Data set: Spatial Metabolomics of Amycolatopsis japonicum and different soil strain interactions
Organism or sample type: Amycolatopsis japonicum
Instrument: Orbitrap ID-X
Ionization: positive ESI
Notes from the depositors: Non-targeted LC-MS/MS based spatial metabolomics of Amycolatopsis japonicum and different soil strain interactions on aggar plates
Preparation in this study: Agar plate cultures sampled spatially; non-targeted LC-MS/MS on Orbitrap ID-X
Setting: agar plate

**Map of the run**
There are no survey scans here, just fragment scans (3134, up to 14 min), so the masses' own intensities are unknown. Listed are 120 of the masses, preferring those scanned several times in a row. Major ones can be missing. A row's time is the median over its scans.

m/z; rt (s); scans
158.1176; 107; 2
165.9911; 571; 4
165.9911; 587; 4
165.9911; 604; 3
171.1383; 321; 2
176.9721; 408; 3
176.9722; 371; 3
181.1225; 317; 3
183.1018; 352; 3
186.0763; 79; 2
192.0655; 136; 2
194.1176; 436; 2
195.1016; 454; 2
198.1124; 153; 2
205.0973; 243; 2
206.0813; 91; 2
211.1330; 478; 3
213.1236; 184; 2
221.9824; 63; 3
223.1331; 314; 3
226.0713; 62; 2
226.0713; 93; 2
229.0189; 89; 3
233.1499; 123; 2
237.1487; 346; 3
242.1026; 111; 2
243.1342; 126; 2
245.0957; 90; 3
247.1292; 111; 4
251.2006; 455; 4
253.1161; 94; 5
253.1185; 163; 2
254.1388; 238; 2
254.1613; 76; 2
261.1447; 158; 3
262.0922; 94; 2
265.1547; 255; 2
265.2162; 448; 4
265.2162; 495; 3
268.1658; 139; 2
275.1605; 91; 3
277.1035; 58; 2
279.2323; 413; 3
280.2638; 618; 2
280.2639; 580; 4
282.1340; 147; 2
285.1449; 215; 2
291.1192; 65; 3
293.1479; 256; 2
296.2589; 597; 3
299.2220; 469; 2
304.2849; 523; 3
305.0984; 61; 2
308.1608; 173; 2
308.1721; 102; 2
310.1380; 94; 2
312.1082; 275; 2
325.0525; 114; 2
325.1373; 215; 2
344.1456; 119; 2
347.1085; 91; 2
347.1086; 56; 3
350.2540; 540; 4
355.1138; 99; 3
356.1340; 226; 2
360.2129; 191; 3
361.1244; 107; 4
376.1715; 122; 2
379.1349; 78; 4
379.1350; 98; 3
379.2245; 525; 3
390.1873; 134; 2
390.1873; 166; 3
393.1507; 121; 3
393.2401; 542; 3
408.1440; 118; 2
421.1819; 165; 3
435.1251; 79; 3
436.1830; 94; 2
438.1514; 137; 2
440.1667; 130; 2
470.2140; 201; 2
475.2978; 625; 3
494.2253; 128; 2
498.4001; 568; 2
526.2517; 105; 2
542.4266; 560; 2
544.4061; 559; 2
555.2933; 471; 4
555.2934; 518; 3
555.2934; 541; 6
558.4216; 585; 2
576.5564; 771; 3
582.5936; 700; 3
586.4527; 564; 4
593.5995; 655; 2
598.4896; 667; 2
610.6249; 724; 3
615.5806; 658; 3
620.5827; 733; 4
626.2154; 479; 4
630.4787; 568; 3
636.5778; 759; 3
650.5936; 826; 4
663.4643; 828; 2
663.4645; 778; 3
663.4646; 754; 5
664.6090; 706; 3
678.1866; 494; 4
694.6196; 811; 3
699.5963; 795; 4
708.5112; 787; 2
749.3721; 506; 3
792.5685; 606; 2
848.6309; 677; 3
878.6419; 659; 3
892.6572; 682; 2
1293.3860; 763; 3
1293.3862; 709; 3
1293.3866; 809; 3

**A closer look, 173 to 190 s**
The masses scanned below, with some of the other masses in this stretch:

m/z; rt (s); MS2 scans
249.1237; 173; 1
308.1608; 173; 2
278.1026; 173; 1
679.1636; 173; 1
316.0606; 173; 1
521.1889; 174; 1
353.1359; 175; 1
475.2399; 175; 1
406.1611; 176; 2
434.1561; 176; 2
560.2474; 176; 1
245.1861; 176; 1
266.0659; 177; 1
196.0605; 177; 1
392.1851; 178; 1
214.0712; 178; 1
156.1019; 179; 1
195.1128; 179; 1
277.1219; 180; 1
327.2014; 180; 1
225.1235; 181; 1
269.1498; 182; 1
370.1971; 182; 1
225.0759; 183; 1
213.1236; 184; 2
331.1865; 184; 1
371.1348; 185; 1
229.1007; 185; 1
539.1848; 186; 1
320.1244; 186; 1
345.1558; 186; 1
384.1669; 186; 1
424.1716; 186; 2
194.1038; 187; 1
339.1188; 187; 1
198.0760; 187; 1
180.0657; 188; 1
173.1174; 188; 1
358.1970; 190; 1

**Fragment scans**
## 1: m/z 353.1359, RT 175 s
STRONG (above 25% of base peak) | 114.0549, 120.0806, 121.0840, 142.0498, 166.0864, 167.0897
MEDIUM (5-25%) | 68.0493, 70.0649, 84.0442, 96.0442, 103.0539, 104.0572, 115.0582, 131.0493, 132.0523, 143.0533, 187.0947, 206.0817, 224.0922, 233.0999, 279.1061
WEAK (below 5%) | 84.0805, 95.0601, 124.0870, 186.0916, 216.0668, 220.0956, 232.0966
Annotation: Tentatively O=C(O)CCC(NCC(=O)NC(Cc1ccccc1)C(=O)O)C(=O)O or a related isomer (C16H20N2O7, [M+H]+). Estimated probability 0.51.
Structure candidates for C16H20N2O7 [M+H]+, most likely first:
- O=C(O)CCC(NCC(=O)NC(Cc1ccccc1)C(=O)O)C(=O)O: 0.11
- not listed: 0.89
Peak formulas, by exact mass:
- 232.0966 C13H14NO3+
- 224.0922 C11H14NO4+
- 206.0817 C11H12NO3+
- 186.0916 C12H12NO+
- 166.0864 C9H12NO2+
- 142.0498 C6H8NO3+
- 131.0493 C9H7O+
- 120.0806 C8H10N+
- 114.0549 C5H8NO2+
- 103.0539 C8H7+
- 96.0442 C5H6NO+
- 95.0601 C5H7N2+
- 84.0442 C4H6NO+
- 70.0649 C4H8N+
- 68.0493 C4H6N+

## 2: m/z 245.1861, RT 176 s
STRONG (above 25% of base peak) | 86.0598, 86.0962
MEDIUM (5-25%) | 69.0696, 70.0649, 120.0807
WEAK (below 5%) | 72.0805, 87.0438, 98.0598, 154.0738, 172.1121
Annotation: Tentatively Leucylleucine, CC(C)CC(N)C(=O)NC(CC(C)C)C(=O)O or a related isomer (C12H24N2O3, [M+H]+). Estimated probability 0.69.
Structure candidates for C12H24N2O3 [M+H]+, most likely first:
- Leucylleucine, CC(C)CC(N)C(=O)NC(CC(C)C)C(=O)O: 0.10
- Isoleucylisoleucine, CCC(C)C(N)C(=O)NC(C(=O)O)C(C)CC: 0.05
- H-Leu-Ile-OH, CCC(C)C(NC(=O)C(N)CC(C)C)C(=O)O: 0.04
- not listed: 0.81
Peak formulas, by exact mass:
- 120.0807 C8H10N+
- 98.0598 C5H8NO+
- 86.0962 C5H12N+
- 86.0598 C4H8NO+
- 72.0805 C4H10N+
- 70.0649 C4H8N+
- 69.0696 C5H9+

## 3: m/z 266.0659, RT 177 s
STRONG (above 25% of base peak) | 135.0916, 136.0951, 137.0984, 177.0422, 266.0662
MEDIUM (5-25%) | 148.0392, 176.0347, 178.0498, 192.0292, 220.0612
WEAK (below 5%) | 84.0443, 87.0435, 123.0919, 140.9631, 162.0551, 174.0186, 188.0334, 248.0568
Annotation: Tentative composition C12H12NO6+. This ion alone may not settle the call. Much of the strong signal is not assigned to this ion.

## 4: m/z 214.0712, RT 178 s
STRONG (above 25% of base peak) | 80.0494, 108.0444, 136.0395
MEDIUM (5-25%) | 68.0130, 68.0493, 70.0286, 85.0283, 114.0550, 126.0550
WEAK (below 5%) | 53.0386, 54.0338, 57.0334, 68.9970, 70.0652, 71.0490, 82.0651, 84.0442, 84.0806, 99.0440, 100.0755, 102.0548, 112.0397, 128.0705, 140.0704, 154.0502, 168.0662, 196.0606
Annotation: C9H12NO5+; most likely C9H11NO5 as [M+H]+. No structure assigned. Estimated probability 0.98.
Peak formulas, by exact mass:
- 136.0395 C7H6NO2+ (C2H6O3 lost)
- 126.0550 C6H8NO2+ (C3H4O3 lost)
- 114.0550 C5H8NO2+
- 108.0444 C6H6NO+
- 85.0283 C4H5O2+
- 84.0442 C4H6NO+
- 80.0494 C5H6N+
- 70.0286 C3H4NO+
- 68.0493 C4H6N+
- 68.0130 C3H2NO+

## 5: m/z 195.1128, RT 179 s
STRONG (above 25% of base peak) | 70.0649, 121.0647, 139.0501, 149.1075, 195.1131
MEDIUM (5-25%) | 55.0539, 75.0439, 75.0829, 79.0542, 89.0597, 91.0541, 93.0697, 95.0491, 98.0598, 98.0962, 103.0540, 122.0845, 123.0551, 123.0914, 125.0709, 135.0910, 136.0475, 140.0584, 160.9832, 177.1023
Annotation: Ion formula C10H15N2O2+; adduct and structure open. Estimated probability 0.98.
Peak formulas, by exact mass:
- 195.1131 C10H15N2O2+ precursor
- 177.1023 C10H13N2O+ (H2O lost)
- 149.1075 C9H13N2+ (CH2O2 lost)
- 140.0584 C6H8N2O2+•
- 139.0501 C6H7N2O2+ (C4H8 lost)
- 135.0910 C8H11N2+ (C2H4O2 lost)
- 125.0709 C6H9N2O+ (C4H6O lost)
- 123.0914 C7H11N2+ (C3H4O2 lost)
- 123.0551 C6H7N2O+ (C4H8O lost)
- 121.0647 C8H9O+ (C2H6N2O lost)
- 103.0540 C8H7+ (C2H8N2O2 lost)
- 98.0962 C6H12N+ (C4H3NO2 lost)
- 98.0598 C5H8NO+ (C5H7NO lost)
- 95.0491 C6H7O+
- 93.0697 C7H9+
- 91.0541 C7H7+
- 79.0542 C6H7+
- 75.0439 C3H7O2+
- 70.0649 C4H8N+
- 55.0539 C4H7+

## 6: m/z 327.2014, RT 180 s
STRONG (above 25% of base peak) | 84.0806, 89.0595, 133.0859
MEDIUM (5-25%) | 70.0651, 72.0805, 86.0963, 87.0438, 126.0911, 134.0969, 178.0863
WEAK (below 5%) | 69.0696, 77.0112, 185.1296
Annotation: By mass alone: 134.0969 C9H12N+, 133.0859 C6H13O3+, 126.0911 C7H12NO+, 89.0595 C4H9O2+, 87.0438 C4H7O2+, 86.0963 C5H12N+, 84.0806 C5H10N+, 72.0805 C4H10N+, 70.0651 C4H8N+.

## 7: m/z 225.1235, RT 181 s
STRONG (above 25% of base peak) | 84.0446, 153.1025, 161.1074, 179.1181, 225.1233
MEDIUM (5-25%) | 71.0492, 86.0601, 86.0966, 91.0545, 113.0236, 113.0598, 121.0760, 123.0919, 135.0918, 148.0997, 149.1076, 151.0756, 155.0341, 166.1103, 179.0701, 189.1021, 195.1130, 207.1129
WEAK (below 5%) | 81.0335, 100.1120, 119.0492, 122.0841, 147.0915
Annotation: C11H17N2O3+; most likely C11H16N2O3 as [M+H]+. No structure assigned. Estimated probability 0.85.
Peak formulas, by exact mass:
- 225.1233 C11H17N2O3+ precursor
- 207.1129 C11H15N2O2+ (H2O lost)
- 195.1130 C10H15N2O2+ (CH2O lost)
- 189.1021 C11H13N2O+ (2 H2O lost)
- 179.1181 C10H15N2O+ (CH2O2 lost)
- 179.0701 C10H11O3+ (CH6N2 lost)
- 161.1074 C10H13N2+ (CH2O2 + H2O lost)
- 153.1025 C8H13N2O+ (C3H4O2 lost)
- 151.0756 C9H11O2+ (C2H6N2O lost)
- 149.1076 C9H13N2+ (C2H4O3 lost)
- 148.0997 C9H12N2+•
- 147.0915 C9H11N2+ (C2H6O3 lost)
- 135.0918 C8H11N2+ (C3H6O3 lost)
- 123.0919 C7H11N2+
- 121.0760 C7H9N2+
- 119.0492 C8H7O+
- 113.0598 C6H9O2+
- 113.0236 C5H5O3+
- 100.1120 C6H14N+
- 91.0545 C7H7+
- 86.0966 C5H12N+
- 86.0601 C4H8NO+
- 84.0446 C4H6NO+
- 81.0335 C5H5O+
- 71.0492 C4H7O+

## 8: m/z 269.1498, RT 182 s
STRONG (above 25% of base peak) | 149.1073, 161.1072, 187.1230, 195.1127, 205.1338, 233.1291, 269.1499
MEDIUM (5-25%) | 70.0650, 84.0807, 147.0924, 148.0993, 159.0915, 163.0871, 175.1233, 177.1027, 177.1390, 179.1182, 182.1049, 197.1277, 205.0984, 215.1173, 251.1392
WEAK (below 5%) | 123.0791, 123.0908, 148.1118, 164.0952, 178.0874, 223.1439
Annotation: C13H21N2O4+; most likely C13H20N2O4 as [M+H]+. No structure assigned. Estimated probability 0.96.
Peak formulas, by exact mass:
- 269.1499 C13H21N2O4+ precursor
- 251.1392 C13H19N2O3+ (H2O lost)
- 233.1291 C13H17N2O2+ (2 H2O lost)
- 223.1439 C12H19N2O2+ (CH2O2 lost)
- 215.1173 C13H15N2O+ (3 H2O lost)
- 205.1338 C12H17N2O+ (CH2O2 + H2O lost)
- 197.1277 C10H17N2O2+ (C3H4O2 lost)
- 195.1127 C10H15N2O2+ (C3H6O2 lost)
- 187.1230 C12H15N2+
- 179.1182 C10H15N2O+ (C3H6O3 lost)
- 177.1390 C11H17N2+ (C2H4O4 lost)
- 177.1027 C10H13N2O+ (C3H8O3 lost)
- 175.1233 C11H15N2+ (C2H6O4 lost)
- 163.0871 C9H11N2O+
- 161.1072 C10H13N2+
- 159.0915 C10H11N2+
- 149.1073 C9H13N2+
- 148.1118 C10H14N+
- 148.0993 C9H12N2+•
- 147.0924 C9H11N2+
- 123.0908 C7H11N2+
- 84.0807 C5H10N+
- 70.0650 C4H8N+

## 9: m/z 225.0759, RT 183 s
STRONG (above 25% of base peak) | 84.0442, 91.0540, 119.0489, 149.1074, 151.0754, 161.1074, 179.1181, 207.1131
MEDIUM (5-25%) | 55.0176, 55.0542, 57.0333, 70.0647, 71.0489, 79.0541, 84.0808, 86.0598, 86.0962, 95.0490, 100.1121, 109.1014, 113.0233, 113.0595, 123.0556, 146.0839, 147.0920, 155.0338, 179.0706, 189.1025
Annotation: Neutral losses: CH2O2 to 179.0706, C2H2O3 to 151.0754. By mass alone: 155.0338 C7H7O4+, 151.0754 C9H11O2+, 147.0920 C9H11N2+, 123.0556 C6H7N2O+, 113.0595 C6H9O2+, 113.0233 C5H5O3+, 95.0490 C6H7O+, 91.0540 C7H7+, 86.0598 C4H8NO+, 84.0442 C4H6NO+, 79.0541 C6H7+, 71.0489 C4H7O+, 70.0647 C4H8N+, 57.0333 C3H5O+, 55.0542 C4H7+, 55.0176 C3H3O+.

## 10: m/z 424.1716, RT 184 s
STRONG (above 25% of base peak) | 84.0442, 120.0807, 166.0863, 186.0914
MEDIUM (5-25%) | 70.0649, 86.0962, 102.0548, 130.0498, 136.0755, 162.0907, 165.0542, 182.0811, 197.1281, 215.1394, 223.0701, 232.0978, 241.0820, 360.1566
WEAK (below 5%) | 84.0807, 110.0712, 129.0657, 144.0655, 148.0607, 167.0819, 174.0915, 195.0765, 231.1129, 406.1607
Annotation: C19H26N3O8+; most likely C19H25N3O8 as [M+H]+. No structure assigned. Estimated probability 0.99.
Structure candidates for C19H25N3O8 [M+H]+, most likely first:
- NC(CCC(=O)O)C(=O)NC(CCC(=O)NC(Cc1ccccc1)C(=O)O)C(=O)O: 0.08
- NC(CCC(=O)NC(Cc1ccccc1)C(=O)O)C(=O)NC(CCC(=O)O)C(=O)O (in silico): 0.03
- not listed: 0.89
Peak formulas, by exact mass:
- 406.1607 C19H24N3O7+ (H2O lost)
- 241.0820 C10H13N2O5+
- 215.1394 C10H19N2O3+
- 197.1281 C10H17N2O2+
- 195.0765 C9H11N2O3+
- 186.0914 C12H12NO+
- 182.0811 C9H12NO3+
- 174.0915 C11H12NO+
- 167.0819 C8H11N2O2+
- 166.0863 C9H12NO2+
- 165.0542 C9H9O3+
- 162.0907 C10H12NO+
- 136.0755 C8H10NO+
- 130.0498 C5H8NO3+
- 129.0657 C5H9N2O2+
- 120.0807 C8H10N+
- 102.0548 C4H8NO2+
- 86.0962 C5H12N+
- 84.0442 C4H6NO+
- 70.0649 C4H8N+

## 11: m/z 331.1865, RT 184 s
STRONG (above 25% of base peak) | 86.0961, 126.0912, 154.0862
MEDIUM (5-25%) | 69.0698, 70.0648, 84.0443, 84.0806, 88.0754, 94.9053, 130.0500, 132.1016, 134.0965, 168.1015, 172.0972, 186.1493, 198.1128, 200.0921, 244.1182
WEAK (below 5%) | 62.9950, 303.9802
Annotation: C15H27N2O6+; most likely C15H26N2O6 as [M+H]+. No structure assigned. Estimated probability 0.96. Class: Carboxylic acids and derivatives.
Peak formulas, by exact mass:
- 244.1182 C11H18NO5+ (C4H9NO lost)
- 200.0921 C9H14NO4+
- 198.1128 C10H16NO3+
- 186.1493 C10H20NO2+
- 172.0972 C8H14NO3+
- 168.1015 C9H14NO2+
- 154.0862 C8H12NO2+
- 134.0965 C9H12N+
- 132.1016 C6H14NO2+
- 130.0500 C5H8NO3+
- 126.0912 C7H12NO+
- 88.0754 C4H10NO+
- 86.0961 C5H12N+
- 84.0806 C5H10N+
- 84.0443 C4H6NO+
- 70.0648 C4H8N+
- 69.0698 C5H9+

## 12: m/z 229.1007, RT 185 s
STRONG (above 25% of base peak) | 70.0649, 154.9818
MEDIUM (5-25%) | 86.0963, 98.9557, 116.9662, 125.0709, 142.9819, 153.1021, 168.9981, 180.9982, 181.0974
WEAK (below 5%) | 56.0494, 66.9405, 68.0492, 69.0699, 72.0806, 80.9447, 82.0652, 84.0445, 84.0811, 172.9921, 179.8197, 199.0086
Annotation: C10H17N2O2S+; most likely C10H16N2O2S as [M+H]+. No structure assigned. Estimated probability 0.95.
Structure candidates for C10H16N2O2S [M+H]+, most likely first:
- cyclo(methionylpropyl), CSCCC1NC(=O)C2CCCN2C1=O: 0.31
- not listed: 0.69
Peak formulas, by exact mass:
- 181.0974 C9H13N2O2+ (CH4S lost)
- 153.1021 C8H13N2O+ (C2H4OS lost)
- 125.0709 C6H9N2O+
- 86.0963 C5H12N+
- 72.0806 C4H10N+
- 70.0649 C4H8N+

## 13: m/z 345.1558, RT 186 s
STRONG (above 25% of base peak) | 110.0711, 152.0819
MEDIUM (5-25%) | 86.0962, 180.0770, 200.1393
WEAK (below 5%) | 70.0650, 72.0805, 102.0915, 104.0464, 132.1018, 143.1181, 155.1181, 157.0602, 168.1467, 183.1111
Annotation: Tentatively CC(=O)NC(Cc1cnc[nH]1)C(=O)NC(Cc1ccccc1)C(=O)O or a related isomer (C17H20N4O4, [M+H]+). Estimated probability 0.54.
Peak formulas, by exact mass:
- 180.0770 C8H10N3O2+
- 152.0819 C7H10N3O+
- 132.1018 C6H14NO2+
- 110.0711 C5H8N3+
- 86.0962 C5H12N+

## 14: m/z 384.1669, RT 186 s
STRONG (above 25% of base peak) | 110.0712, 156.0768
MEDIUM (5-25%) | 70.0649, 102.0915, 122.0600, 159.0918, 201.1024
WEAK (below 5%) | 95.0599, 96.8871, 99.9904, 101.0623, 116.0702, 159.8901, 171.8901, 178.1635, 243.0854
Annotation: C19H22N5O4+; most likely C19H21N5O4 as [M+H]+. No structure assigned. Estimated probability 0.99.
Structure candidates for C19H21N5O4 [M+H]+, most likely first:
- CC(=O)NC(Cc1c[nH]c2ccccc12)C(=O)NC(Cc1cnc[nH]1)C(=O)O (in silico): 0.23
- not listed: 0.77
Peak formulas, by exact mass:
- 201.1024 C12H13N2O+
- 159.0918 C10H11N2+
- 156.0768 C6H10N3O2+
- 122.0600 C7H8NO+
- 110.0712 C5H8N3+
- 102.0915 C5H12NO+
- 70.0649 C4H8N+

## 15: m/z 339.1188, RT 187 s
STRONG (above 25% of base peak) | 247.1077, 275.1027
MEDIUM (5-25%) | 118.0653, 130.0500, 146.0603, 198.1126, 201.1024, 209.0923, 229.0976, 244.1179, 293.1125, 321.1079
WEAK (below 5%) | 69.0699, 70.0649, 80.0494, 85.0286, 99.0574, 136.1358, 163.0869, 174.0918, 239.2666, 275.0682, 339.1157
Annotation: C15H19N2O7+; most likely C15H18N2O7 as [M+H]+. No structure assigned. Estimated probability 0.94.
Peak formulas, by exact mass:
- 339.1157 C15H19N2O7+ precursor
- 321.1079 C15H17N2O6+ (H2O lost)
- 293.1125 C14H17N2O5+ (CH2O2 lost)
- 275.1027 C14H15N2O4+ (CH2O2 + H2O lost)
- 247.1077 C13H15N2O3+ (C2H4O4 lost)
- 229.0976 C13H13N2O2+
- 209.0923 C10H13N2O3+
- 201.1024 C12H13N2O+
- 198.1126 C10H16NO3+
- 163.0869 C9H11N2O+
- 146.0603 C9H8NO+
- 130.0500 C5H8NO3+
- 118.0653 C8H8N+

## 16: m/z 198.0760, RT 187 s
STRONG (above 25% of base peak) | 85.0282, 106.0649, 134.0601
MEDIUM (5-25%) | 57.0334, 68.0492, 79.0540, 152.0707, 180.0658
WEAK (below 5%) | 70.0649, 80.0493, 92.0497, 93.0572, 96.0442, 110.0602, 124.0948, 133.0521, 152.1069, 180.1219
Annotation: C9H12NO4+; most likely C9H11NO4 as [M+H]+. No structure assigned. Estimated probability 0.92.
Structure candidates for C9H11NO4 [M+H]+, most likely first:
- 2-pyrrol-1-ylpentanedioic acid, O=C(O)CCC(C(=O)O)n1cccc1: 0.14
- not listed: 0.86
Peak formulas, by exact mass:
- 180.0658 C9H10NO3+ (H2O lost)
- 152.0707 C8H10NO2+ (CH2O2 lost)
- 134.0601 C8H8NO+ (CH2O2 + H2O lost)
- 106.0649 C7H8N+ (C2H4O4 lost)
- 85.0282 C4H5O2+
- 79.0540 C6H7+
- 68.0492 C4H6N+
- 57.0334 C3H5O+

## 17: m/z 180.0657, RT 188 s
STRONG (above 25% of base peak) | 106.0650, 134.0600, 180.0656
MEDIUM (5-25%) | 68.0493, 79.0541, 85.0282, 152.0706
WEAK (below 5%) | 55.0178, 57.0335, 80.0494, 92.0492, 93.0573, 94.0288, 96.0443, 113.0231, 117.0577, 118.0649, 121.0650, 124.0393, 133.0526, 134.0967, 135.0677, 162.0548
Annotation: Comes out with scan 16, and together they fit one molecule, C9H11NO4, as [M+H]+ there and [M+H-H2O]+ here. That would make the ion C9H10NO3+.
Structure candidates, most likely first:
- 2-pyrrol-1-ylpentanedioic acid, O=C(O)CCC(C(=O)O)n1cccc1 as [M+H-H2O]+: 0.21
- 8-oxo-6,7-dihydro-5H-indolizine-5-carboxylic acid, O=C1CCC(C(=O)O)n2cccc21 as [M+H]+: 0.03
- not listed: 0.76
Peak formulas, by exact mass:
- 180.0656 C9H10NO3+ precursor
- 152.0706 C8H10NO2+ (CO lost)
- 134.0600 C8H8NO+ (CH2O2 lost)
- 106.0650 C7H8N+ (C2H2O3 lost)
- 85.0282 C4H5O2+ (C5H5NO lost)
- 79.0541 C6H7+
- 68.0493 C4H6N+
- 57.0335 C3H5O+

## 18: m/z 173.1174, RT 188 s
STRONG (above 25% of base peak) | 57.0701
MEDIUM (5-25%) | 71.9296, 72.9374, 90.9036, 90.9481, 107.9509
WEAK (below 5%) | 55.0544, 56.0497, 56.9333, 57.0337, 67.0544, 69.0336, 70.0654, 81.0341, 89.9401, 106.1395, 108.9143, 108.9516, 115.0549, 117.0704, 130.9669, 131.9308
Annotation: Tentative composition C9H17O3+. Estimated probability 0.67.
Peak formulas, by exact mass:
- 67.0544 C5H7+
- 57.0701 C4H9+

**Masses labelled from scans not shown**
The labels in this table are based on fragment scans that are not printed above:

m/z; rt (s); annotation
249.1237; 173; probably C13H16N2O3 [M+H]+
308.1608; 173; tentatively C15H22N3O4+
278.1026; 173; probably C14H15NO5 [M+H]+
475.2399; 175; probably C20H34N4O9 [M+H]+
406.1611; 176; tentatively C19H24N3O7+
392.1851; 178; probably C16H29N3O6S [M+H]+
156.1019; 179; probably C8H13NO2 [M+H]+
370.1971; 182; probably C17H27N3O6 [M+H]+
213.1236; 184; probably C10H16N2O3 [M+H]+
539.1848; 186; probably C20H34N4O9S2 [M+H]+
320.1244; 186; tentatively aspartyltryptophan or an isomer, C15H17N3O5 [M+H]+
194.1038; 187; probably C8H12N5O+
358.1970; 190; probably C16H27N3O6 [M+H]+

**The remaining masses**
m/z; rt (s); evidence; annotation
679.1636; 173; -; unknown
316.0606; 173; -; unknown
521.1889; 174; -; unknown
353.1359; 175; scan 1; tentatively O=C(O)CCC(NCC(=O)NC(Cc1ccccc1)C(=O)O)C(=O)O or an isomer, C16H20N2O7 [M+H]+
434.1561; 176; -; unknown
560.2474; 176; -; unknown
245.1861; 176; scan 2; tentatively Leucylleucine or an isomer, C12H24N2O3 [M+H]+
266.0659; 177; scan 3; tentatively C12H12NO6+ (the spectrum may be mixed)
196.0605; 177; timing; probably [M+H-H2O]+ of the molecule that gives 214.0712 (C9H11NO5)
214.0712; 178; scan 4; probably C9H11NO5 [M+H]+
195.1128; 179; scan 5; C10H15N2O2+
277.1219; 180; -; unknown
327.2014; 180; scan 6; unknown
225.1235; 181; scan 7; probably C11H16N2O3 [M+H]+
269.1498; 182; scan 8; probably C13H20N2O4 [M+H]+
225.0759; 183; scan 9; unknown
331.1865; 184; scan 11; probably C15H26N2O6 [M+H]+
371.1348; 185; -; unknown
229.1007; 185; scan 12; probably C10H16N2O2S [M+H]+
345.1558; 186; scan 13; tentatively CC(=O)NC(Cc1cnc[nH]1)C(=O)NC(Cc1ccccc1)C(=O)O or an isomer, C17H20N4O4 [M+H]+
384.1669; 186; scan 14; probably C19H21N5O4 [M+H]+
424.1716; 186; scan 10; probably C19H25N3O8 [M+H]+
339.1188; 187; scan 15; probably C15H18N2O7 [M+H]+
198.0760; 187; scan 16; probably C9H11NO4 [M+H]+
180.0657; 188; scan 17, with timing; probably [M+H-H2O]+ of the molecule that gives 198.0760 (C9H11NO4)
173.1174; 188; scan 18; tentatively C9H17O3+

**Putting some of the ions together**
- At 178 s, 2 masses probably come from one molecule, C9H11NO5: 214.0712 [M+H]+ and 196.0605 [M+H-H2O]+.
- At 187 s, 2 masses probably come from one molecule, C9H11NO4: 198.0760 [M+H]+ and 180.0657 [M+H-H2O]+.